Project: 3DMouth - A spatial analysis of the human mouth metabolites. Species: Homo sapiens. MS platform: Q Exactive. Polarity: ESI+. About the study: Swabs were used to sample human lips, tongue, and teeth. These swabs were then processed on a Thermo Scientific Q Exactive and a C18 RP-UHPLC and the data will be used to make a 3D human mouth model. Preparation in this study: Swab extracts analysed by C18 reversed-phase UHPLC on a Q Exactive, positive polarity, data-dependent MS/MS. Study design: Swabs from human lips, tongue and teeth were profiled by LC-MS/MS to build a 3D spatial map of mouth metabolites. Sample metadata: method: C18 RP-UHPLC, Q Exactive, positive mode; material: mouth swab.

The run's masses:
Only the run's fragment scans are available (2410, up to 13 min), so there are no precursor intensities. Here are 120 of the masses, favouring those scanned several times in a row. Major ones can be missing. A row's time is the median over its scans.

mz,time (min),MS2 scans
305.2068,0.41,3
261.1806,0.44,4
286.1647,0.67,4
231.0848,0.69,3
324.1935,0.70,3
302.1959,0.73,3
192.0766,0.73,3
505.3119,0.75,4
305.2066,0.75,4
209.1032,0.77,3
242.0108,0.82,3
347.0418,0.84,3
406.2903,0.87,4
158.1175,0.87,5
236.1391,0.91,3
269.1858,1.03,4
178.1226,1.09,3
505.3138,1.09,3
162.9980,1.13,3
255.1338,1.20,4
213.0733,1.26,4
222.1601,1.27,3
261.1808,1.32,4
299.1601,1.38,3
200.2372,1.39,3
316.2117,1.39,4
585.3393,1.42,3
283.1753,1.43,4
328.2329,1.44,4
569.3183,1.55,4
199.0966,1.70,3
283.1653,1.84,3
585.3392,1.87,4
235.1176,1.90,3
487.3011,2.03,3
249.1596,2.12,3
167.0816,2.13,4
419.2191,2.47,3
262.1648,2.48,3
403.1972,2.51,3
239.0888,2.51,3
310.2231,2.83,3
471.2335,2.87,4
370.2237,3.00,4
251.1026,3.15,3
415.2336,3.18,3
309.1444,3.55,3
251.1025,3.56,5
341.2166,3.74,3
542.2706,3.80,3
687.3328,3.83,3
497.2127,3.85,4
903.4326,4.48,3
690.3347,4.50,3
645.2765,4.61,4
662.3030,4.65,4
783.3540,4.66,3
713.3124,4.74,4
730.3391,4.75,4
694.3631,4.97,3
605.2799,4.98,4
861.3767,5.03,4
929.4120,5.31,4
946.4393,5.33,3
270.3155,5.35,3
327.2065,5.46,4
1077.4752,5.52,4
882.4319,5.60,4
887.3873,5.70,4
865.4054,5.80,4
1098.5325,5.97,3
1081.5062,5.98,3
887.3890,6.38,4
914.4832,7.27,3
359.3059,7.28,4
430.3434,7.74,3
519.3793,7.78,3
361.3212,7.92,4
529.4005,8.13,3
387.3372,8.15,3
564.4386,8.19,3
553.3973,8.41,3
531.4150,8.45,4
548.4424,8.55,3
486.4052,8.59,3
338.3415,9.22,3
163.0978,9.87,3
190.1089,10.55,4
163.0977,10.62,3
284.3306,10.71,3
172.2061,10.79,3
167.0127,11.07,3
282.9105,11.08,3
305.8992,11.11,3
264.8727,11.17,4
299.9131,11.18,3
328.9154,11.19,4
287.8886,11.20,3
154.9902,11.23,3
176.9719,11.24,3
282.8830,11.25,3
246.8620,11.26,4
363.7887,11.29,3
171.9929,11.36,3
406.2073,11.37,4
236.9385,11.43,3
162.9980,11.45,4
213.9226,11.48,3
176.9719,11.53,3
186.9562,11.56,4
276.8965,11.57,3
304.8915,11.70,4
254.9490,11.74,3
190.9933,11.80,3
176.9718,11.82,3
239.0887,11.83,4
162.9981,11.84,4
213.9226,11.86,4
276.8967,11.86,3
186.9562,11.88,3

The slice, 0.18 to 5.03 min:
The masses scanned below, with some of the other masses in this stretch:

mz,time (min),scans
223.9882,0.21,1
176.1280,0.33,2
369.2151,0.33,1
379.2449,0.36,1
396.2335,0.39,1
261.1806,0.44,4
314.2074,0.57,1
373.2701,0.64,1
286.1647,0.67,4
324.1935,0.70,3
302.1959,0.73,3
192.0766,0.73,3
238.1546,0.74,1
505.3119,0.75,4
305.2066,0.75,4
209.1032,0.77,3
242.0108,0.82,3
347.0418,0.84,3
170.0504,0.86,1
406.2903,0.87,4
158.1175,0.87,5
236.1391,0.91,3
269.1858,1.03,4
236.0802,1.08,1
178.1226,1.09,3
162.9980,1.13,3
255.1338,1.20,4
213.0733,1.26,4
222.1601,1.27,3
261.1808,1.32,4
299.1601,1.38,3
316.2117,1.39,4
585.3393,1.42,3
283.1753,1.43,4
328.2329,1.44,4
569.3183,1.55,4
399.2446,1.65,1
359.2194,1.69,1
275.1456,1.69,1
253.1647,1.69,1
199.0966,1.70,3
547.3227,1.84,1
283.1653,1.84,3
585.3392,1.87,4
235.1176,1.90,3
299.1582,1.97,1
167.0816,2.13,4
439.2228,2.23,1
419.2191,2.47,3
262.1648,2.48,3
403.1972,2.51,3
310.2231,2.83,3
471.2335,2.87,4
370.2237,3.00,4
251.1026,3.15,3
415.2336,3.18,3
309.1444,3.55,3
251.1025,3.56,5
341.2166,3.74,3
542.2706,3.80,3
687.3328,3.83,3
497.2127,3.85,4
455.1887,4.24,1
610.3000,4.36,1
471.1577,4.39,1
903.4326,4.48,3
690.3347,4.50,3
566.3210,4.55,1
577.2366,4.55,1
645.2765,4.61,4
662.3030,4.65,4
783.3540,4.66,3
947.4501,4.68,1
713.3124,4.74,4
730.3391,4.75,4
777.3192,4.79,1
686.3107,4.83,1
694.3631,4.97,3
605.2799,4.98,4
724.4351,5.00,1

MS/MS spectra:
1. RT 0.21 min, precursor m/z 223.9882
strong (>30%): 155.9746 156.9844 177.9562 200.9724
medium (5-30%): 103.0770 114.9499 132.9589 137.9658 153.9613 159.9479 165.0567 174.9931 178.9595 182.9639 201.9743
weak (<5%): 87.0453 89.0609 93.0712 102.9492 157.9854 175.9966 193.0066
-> Likely inorganic or metal-containing ion.

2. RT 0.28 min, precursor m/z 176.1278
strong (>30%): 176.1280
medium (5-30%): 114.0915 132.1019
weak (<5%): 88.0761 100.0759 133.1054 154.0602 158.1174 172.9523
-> Likely formula C8H17NO3 ([M+H]+, ion C8H18NO3+).
Assigned peaks:
88.0761 C4H10NO+ (loss of C4H8O2)
100.0759 C5H10NO+ (loss of C3H8O2)
114.0915 C6H12NO+ (loss of C2H6O2)
132.1019 C6H14NO2+ (loss of C2H4O)
158.1174 C8H16NO2+ (loss of H2O)
176.1280 C8H18NO3+ precursor

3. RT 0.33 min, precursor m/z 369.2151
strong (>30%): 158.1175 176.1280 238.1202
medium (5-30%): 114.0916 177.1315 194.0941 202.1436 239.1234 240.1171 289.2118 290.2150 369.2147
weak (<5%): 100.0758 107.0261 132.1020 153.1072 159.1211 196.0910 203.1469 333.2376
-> Candidate ion formulas, none certain: C17H29N4O5+, score 0.10. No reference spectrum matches.

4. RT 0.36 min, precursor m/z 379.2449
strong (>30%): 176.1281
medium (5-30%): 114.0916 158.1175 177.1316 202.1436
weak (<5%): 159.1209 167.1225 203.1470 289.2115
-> Candidate ion formulas, none certain: C17H35N2O7+, score 0.31. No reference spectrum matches.

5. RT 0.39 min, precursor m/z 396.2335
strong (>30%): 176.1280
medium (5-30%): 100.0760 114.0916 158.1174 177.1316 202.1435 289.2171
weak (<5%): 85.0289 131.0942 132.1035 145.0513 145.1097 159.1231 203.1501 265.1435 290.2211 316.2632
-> Candidate ion formulas, none certain: C20H34N3O3S+, score 0.22. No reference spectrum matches.

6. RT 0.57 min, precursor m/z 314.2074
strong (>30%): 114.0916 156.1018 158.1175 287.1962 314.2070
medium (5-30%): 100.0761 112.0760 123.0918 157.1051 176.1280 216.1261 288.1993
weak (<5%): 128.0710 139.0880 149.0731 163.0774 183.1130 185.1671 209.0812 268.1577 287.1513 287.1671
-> Precursor loses HCN to 287.1962. Fragments with one fitting formula: 123.0918 C7H11N2+. Candidate ion formulas, none certain: C15H28N3O4+, score 0.18. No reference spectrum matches.

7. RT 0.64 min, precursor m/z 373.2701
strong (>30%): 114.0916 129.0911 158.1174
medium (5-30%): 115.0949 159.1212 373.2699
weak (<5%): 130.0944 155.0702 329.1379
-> Candidate ion formulas, none certain: C19H37N2O5+, score 0.64. The first would be C19H36N2O5 as [M+H]+. Assuming C19H37N2O5+: peaks explained: 158.1174 C8H16NO2+, 129.0911 C7H13O2+, 114.0916 C6H12NO+. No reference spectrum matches.

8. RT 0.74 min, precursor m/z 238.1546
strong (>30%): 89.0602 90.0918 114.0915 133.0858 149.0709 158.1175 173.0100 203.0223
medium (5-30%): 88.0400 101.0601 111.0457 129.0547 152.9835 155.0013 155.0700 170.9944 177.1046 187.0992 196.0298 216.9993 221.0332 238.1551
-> Fragments with one fitting formula: 90.0918 C4H12NO+, 89.0602 C4H9O2+, 88.0400 C3H6NO2+. Often a marker: 89.0602 (polyethylene glycol unit); isomers are possible. No confident formula. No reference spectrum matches.

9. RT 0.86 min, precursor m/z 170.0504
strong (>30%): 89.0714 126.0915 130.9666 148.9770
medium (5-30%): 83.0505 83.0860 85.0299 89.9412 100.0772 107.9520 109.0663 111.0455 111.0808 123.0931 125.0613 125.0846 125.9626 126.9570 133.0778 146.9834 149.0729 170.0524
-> Fragments with one fitting formula: 109.0663 C7H9O+. No confident formula. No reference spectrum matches.

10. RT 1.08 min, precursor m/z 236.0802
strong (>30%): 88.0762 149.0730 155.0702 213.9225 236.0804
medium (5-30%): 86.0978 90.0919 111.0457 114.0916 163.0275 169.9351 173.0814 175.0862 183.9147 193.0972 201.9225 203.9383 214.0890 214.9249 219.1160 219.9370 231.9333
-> Fragments with one fitting formula: 90.0919 C4H12NO+, 88.0762 C4H10NO+, 86.0978 C5H12N+. No confident formula. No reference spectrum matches.

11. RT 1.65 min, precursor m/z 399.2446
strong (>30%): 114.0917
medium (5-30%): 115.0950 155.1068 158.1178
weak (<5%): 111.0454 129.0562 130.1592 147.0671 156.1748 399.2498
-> Candidate ion formulas, none certain: C19H35N4O3S+, score 0.08. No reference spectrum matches.

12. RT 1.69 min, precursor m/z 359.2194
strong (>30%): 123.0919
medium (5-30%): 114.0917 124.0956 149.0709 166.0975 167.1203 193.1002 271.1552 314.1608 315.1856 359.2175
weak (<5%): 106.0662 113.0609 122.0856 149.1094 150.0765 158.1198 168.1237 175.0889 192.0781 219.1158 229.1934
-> Best ion formula, uncertain: C18H27N6O2+.
Assigned peaks:
114.0917 C6H12NO+
123.0919 C7H11N2+
149.0709 C8H9N2O+
166.0975 C8H12N3O+ (loss of C10H15N3O)
271.1552 C15H19N4O+ (loss of C3H8N2O)
314.1608 C16H20N5O2+ (loss of C2H7N)
359.2175 C18H27N6O2+ precursor

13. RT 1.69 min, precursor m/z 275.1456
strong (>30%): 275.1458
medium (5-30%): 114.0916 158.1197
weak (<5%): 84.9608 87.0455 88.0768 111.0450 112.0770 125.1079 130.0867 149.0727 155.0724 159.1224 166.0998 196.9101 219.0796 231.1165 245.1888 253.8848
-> Best ion formula, uncertain: C11H24NaO6+. Another ion of the same compound would help confirm this.

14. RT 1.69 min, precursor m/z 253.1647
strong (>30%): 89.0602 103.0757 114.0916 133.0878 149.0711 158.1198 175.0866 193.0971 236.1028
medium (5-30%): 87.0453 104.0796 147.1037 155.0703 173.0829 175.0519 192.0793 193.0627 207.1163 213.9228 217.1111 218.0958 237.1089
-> Tentatively 2,5,8,11,14-Pentaoxahexadecan-16-ol, COCCOCCOCCOCCOCCO or a related isomer (C11H24O6, [M+H]+). Much of the strong signal is not assigned to this ion.

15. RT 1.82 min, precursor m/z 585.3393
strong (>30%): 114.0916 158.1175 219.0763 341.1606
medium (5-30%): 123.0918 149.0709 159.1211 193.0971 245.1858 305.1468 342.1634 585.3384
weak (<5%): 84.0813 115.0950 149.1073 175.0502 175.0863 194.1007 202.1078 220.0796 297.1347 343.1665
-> Fragments with one fitting formula: 123.0918 C7H11N2+. Candidate ion formulas, none certain: C29H49N2O10+, score 0.09. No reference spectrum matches.

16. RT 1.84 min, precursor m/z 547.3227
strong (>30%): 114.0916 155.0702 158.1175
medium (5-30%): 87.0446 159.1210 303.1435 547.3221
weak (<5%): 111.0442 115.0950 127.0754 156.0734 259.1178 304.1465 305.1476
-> Fragments with one fitting formula: 87.0446 C4H7O2+. Candidate ion formulas, none certain: C30H47N2O5S+, score 0.14. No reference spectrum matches.

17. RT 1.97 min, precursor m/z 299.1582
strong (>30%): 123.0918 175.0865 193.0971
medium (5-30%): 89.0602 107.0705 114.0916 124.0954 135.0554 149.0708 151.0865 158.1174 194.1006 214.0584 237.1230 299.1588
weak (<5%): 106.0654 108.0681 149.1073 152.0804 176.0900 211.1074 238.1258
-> Best ion formula, uncertain: C14H23N2O5+.
Assigned peaks:
89.0602 C4H9O2+
106.0654 C7H8N+ (loss of C7H15NO5)
107.0705 C4H11O3+ (loss of C10H12N2O2)
114.0916 C6H12NO+ (loss of C8H11NO4)
123.0918 C7H11N2+ (loss of C7H12O5)
135.0554 C7H7N2O+ (loss of C7H16O4)
149.0708 C8H9N2O+ (loss of C6H14O4)
151.0865 C8H11N2O+ (loss of C6H12O4)
158.1174 C8H16NO2+ (loss of C6H7NO3)
193.0971 C10H13N2O2+ (loss of C4H10O3)
214.0584 C8H10N2O5+•
237.1230 C12H17N2O3+ (loss of C2H6O2)
299.1588 C14H23N2O5+ precursor

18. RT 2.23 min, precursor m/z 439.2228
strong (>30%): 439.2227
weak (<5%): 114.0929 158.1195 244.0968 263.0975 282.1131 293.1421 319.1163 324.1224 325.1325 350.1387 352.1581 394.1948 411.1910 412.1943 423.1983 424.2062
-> Precursor loses C2H4 to 411.1910. Fragments with one fitting formula: 114.0929 C6H12NO+. No confident formula. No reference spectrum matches.

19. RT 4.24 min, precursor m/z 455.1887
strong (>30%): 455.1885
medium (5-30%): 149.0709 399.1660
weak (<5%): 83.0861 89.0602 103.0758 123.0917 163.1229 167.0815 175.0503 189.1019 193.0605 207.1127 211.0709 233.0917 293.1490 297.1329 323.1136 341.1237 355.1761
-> Ion formula C20H32NaO10+; adduct and structure open. Another ion of the same compound would help confirm this.

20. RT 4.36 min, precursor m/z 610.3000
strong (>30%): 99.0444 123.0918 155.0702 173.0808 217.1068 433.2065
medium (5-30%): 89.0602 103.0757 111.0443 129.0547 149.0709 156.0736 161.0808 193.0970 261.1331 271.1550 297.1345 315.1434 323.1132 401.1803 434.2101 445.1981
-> Fragments with one fitting formula: 123.0918 C7H11N2+, 89.0602 C4H9O2+. No confident formula. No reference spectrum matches.

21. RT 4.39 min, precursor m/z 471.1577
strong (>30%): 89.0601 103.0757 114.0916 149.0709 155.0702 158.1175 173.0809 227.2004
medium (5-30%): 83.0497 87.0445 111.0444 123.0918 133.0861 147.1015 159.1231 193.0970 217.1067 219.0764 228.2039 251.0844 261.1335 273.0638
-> Fragments with one fitting formula: 123.0918 C7H11N2+, 89.0601 C4H9O2+, 87.0445 C4H7O2+. Often a marker: 89.0601 (polyethylene glycol unit); isomers are possible. No confident formula. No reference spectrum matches.

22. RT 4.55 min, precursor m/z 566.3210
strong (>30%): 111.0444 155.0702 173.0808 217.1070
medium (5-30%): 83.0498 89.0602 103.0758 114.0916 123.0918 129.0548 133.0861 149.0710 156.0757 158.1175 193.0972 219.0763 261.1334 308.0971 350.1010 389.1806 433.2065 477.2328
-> Fragments with one fitting formula: 123.0918 C7H11N2+, 89.0602 C4H9O2+. No confident formula. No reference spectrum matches.

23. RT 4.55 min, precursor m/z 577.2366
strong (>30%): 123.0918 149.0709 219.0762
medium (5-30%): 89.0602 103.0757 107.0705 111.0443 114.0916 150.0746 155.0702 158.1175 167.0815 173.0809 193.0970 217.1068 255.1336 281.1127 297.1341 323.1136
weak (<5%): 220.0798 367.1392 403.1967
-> Fragments with one fitting formula: 123.0918 C7H11N2+, 107.0705 C4H11O3+, 89.0602 C4H9O2+. No confident formula. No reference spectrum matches.

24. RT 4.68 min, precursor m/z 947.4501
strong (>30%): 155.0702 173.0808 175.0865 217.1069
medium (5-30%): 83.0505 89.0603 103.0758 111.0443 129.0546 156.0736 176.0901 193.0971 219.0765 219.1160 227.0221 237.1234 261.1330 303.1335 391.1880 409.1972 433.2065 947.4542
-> Fragments with one fitting formula: 89.0603 C4H9O2+, 83.0505 C5H7O+. No confident formula. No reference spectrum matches.

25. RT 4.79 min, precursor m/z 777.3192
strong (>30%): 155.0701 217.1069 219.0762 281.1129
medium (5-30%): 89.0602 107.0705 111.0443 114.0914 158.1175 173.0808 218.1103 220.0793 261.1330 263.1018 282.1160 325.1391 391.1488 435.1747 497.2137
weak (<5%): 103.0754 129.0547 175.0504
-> Fragments with one fitting formula: 107.0705 C4H11O3+, 89.0602 C4H9O2+. No confident formula. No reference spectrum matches.

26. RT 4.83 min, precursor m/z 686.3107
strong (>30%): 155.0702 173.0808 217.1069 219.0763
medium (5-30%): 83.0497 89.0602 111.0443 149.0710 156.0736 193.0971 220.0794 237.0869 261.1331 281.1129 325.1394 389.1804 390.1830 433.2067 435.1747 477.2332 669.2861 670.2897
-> Precursor loses NH3 to 669.2861. Fragments with one fitting formula: 89.0602 C4H9O2+. Candidate ion formulas, none certain: C38H44N3O9+, score 0.32. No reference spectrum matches.

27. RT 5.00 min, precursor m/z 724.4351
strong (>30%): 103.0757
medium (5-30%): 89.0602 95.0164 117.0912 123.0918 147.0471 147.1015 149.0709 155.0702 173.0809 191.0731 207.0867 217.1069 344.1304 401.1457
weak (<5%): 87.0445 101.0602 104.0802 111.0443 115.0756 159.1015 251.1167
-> Fragments with one fitting formula: 123.0918 C7H11N2+, 89.0602 C4H9O2+. No confident formula. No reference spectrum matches.

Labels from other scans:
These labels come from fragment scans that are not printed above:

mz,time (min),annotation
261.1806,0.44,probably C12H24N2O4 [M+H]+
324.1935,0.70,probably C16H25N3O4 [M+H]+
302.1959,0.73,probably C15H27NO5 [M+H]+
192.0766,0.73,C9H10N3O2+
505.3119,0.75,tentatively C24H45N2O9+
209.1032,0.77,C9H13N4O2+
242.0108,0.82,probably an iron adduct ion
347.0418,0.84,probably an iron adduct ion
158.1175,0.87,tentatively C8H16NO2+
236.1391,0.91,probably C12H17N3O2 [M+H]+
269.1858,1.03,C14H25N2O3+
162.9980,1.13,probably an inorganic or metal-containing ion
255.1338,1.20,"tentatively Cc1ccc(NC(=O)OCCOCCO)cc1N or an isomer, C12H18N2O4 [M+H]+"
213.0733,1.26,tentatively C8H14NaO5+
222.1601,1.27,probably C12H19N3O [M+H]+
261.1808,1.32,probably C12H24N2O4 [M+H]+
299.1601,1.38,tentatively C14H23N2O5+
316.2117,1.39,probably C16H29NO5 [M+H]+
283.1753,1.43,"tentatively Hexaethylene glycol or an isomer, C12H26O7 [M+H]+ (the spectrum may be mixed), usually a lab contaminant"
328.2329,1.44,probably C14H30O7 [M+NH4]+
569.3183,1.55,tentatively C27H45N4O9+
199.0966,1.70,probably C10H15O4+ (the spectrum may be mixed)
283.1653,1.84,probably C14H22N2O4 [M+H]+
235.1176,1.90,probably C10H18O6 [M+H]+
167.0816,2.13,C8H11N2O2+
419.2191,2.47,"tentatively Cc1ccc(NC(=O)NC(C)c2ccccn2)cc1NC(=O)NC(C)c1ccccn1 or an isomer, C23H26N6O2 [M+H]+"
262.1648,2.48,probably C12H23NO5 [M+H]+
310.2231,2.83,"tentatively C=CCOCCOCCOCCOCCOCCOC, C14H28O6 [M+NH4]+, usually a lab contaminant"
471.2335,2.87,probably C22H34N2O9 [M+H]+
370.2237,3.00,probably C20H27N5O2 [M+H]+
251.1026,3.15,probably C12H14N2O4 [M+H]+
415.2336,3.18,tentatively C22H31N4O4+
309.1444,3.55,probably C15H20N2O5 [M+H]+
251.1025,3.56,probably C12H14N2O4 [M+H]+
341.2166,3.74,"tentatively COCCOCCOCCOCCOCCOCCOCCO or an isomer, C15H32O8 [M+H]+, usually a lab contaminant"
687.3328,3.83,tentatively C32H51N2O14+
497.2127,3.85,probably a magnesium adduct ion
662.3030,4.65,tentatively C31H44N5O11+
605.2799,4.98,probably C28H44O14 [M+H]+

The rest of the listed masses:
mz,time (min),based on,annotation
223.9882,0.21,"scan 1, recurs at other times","probably an inorganic or metal-containing ion (perhaps background, or a peak's tail)"
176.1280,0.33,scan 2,probably C8H17NO3 [M+H]+
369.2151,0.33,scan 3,unknown
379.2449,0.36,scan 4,unknown
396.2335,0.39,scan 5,unknown
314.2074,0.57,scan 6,unknown
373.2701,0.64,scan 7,unknown
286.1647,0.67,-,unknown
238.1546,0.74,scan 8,unknown
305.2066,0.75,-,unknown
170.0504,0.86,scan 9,unknown
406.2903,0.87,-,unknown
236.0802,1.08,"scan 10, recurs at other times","unknown (perhaps background, or a peak's tail)"
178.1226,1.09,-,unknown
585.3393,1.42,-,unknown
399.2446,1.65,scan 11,unknown
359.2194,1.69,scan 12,tentatively C18H27N6O2+
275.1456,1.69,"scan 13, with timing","probably [M+Na]+ of the molecule that gives 253.1647 (tentatively 2,5,8,11,14-Pentaoxahexadecan-16-ol or an isomer), usually a lab contaminant"
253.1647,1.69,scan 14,"tentatively 2,5,8,11,14-Pentaoxahexadecan-16-ol or an isomer, C11H24O6 [M+H]+ (the spectrum may be mixed), usually a lab contaminant"
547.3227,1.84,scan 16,unknown
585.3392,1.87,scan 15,unknown
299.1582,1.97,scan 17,tentatively C14H23N2O5+
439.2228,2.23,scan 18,unknown
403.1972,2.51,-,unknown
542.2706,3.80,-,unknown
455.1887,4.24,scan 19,probably C20H32NaO10+
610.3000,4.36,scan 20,unknown
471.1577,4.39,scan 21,unknown
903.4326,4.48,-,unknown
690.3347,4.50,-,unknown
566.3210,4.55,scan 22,unknown
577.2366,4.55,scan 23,unknown
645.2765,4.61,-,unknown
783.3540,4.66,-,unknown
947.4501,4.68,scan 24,unknown
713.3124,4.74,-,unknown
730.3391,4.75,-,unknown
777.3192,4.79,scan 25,unknown
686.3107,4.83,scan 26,unknown
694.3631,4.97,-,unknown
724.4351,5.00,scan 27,unknown

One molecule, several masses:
- At 1.69 min, 2 masses probably come from one molecule, tentatively 2,5,8,11,14-Pentaoxahexadecan-16-ol or an isomer (C11H24O6), usually a lab contaminant: 253.1647 [M+H]+ and 275.1456 [M+Na]+.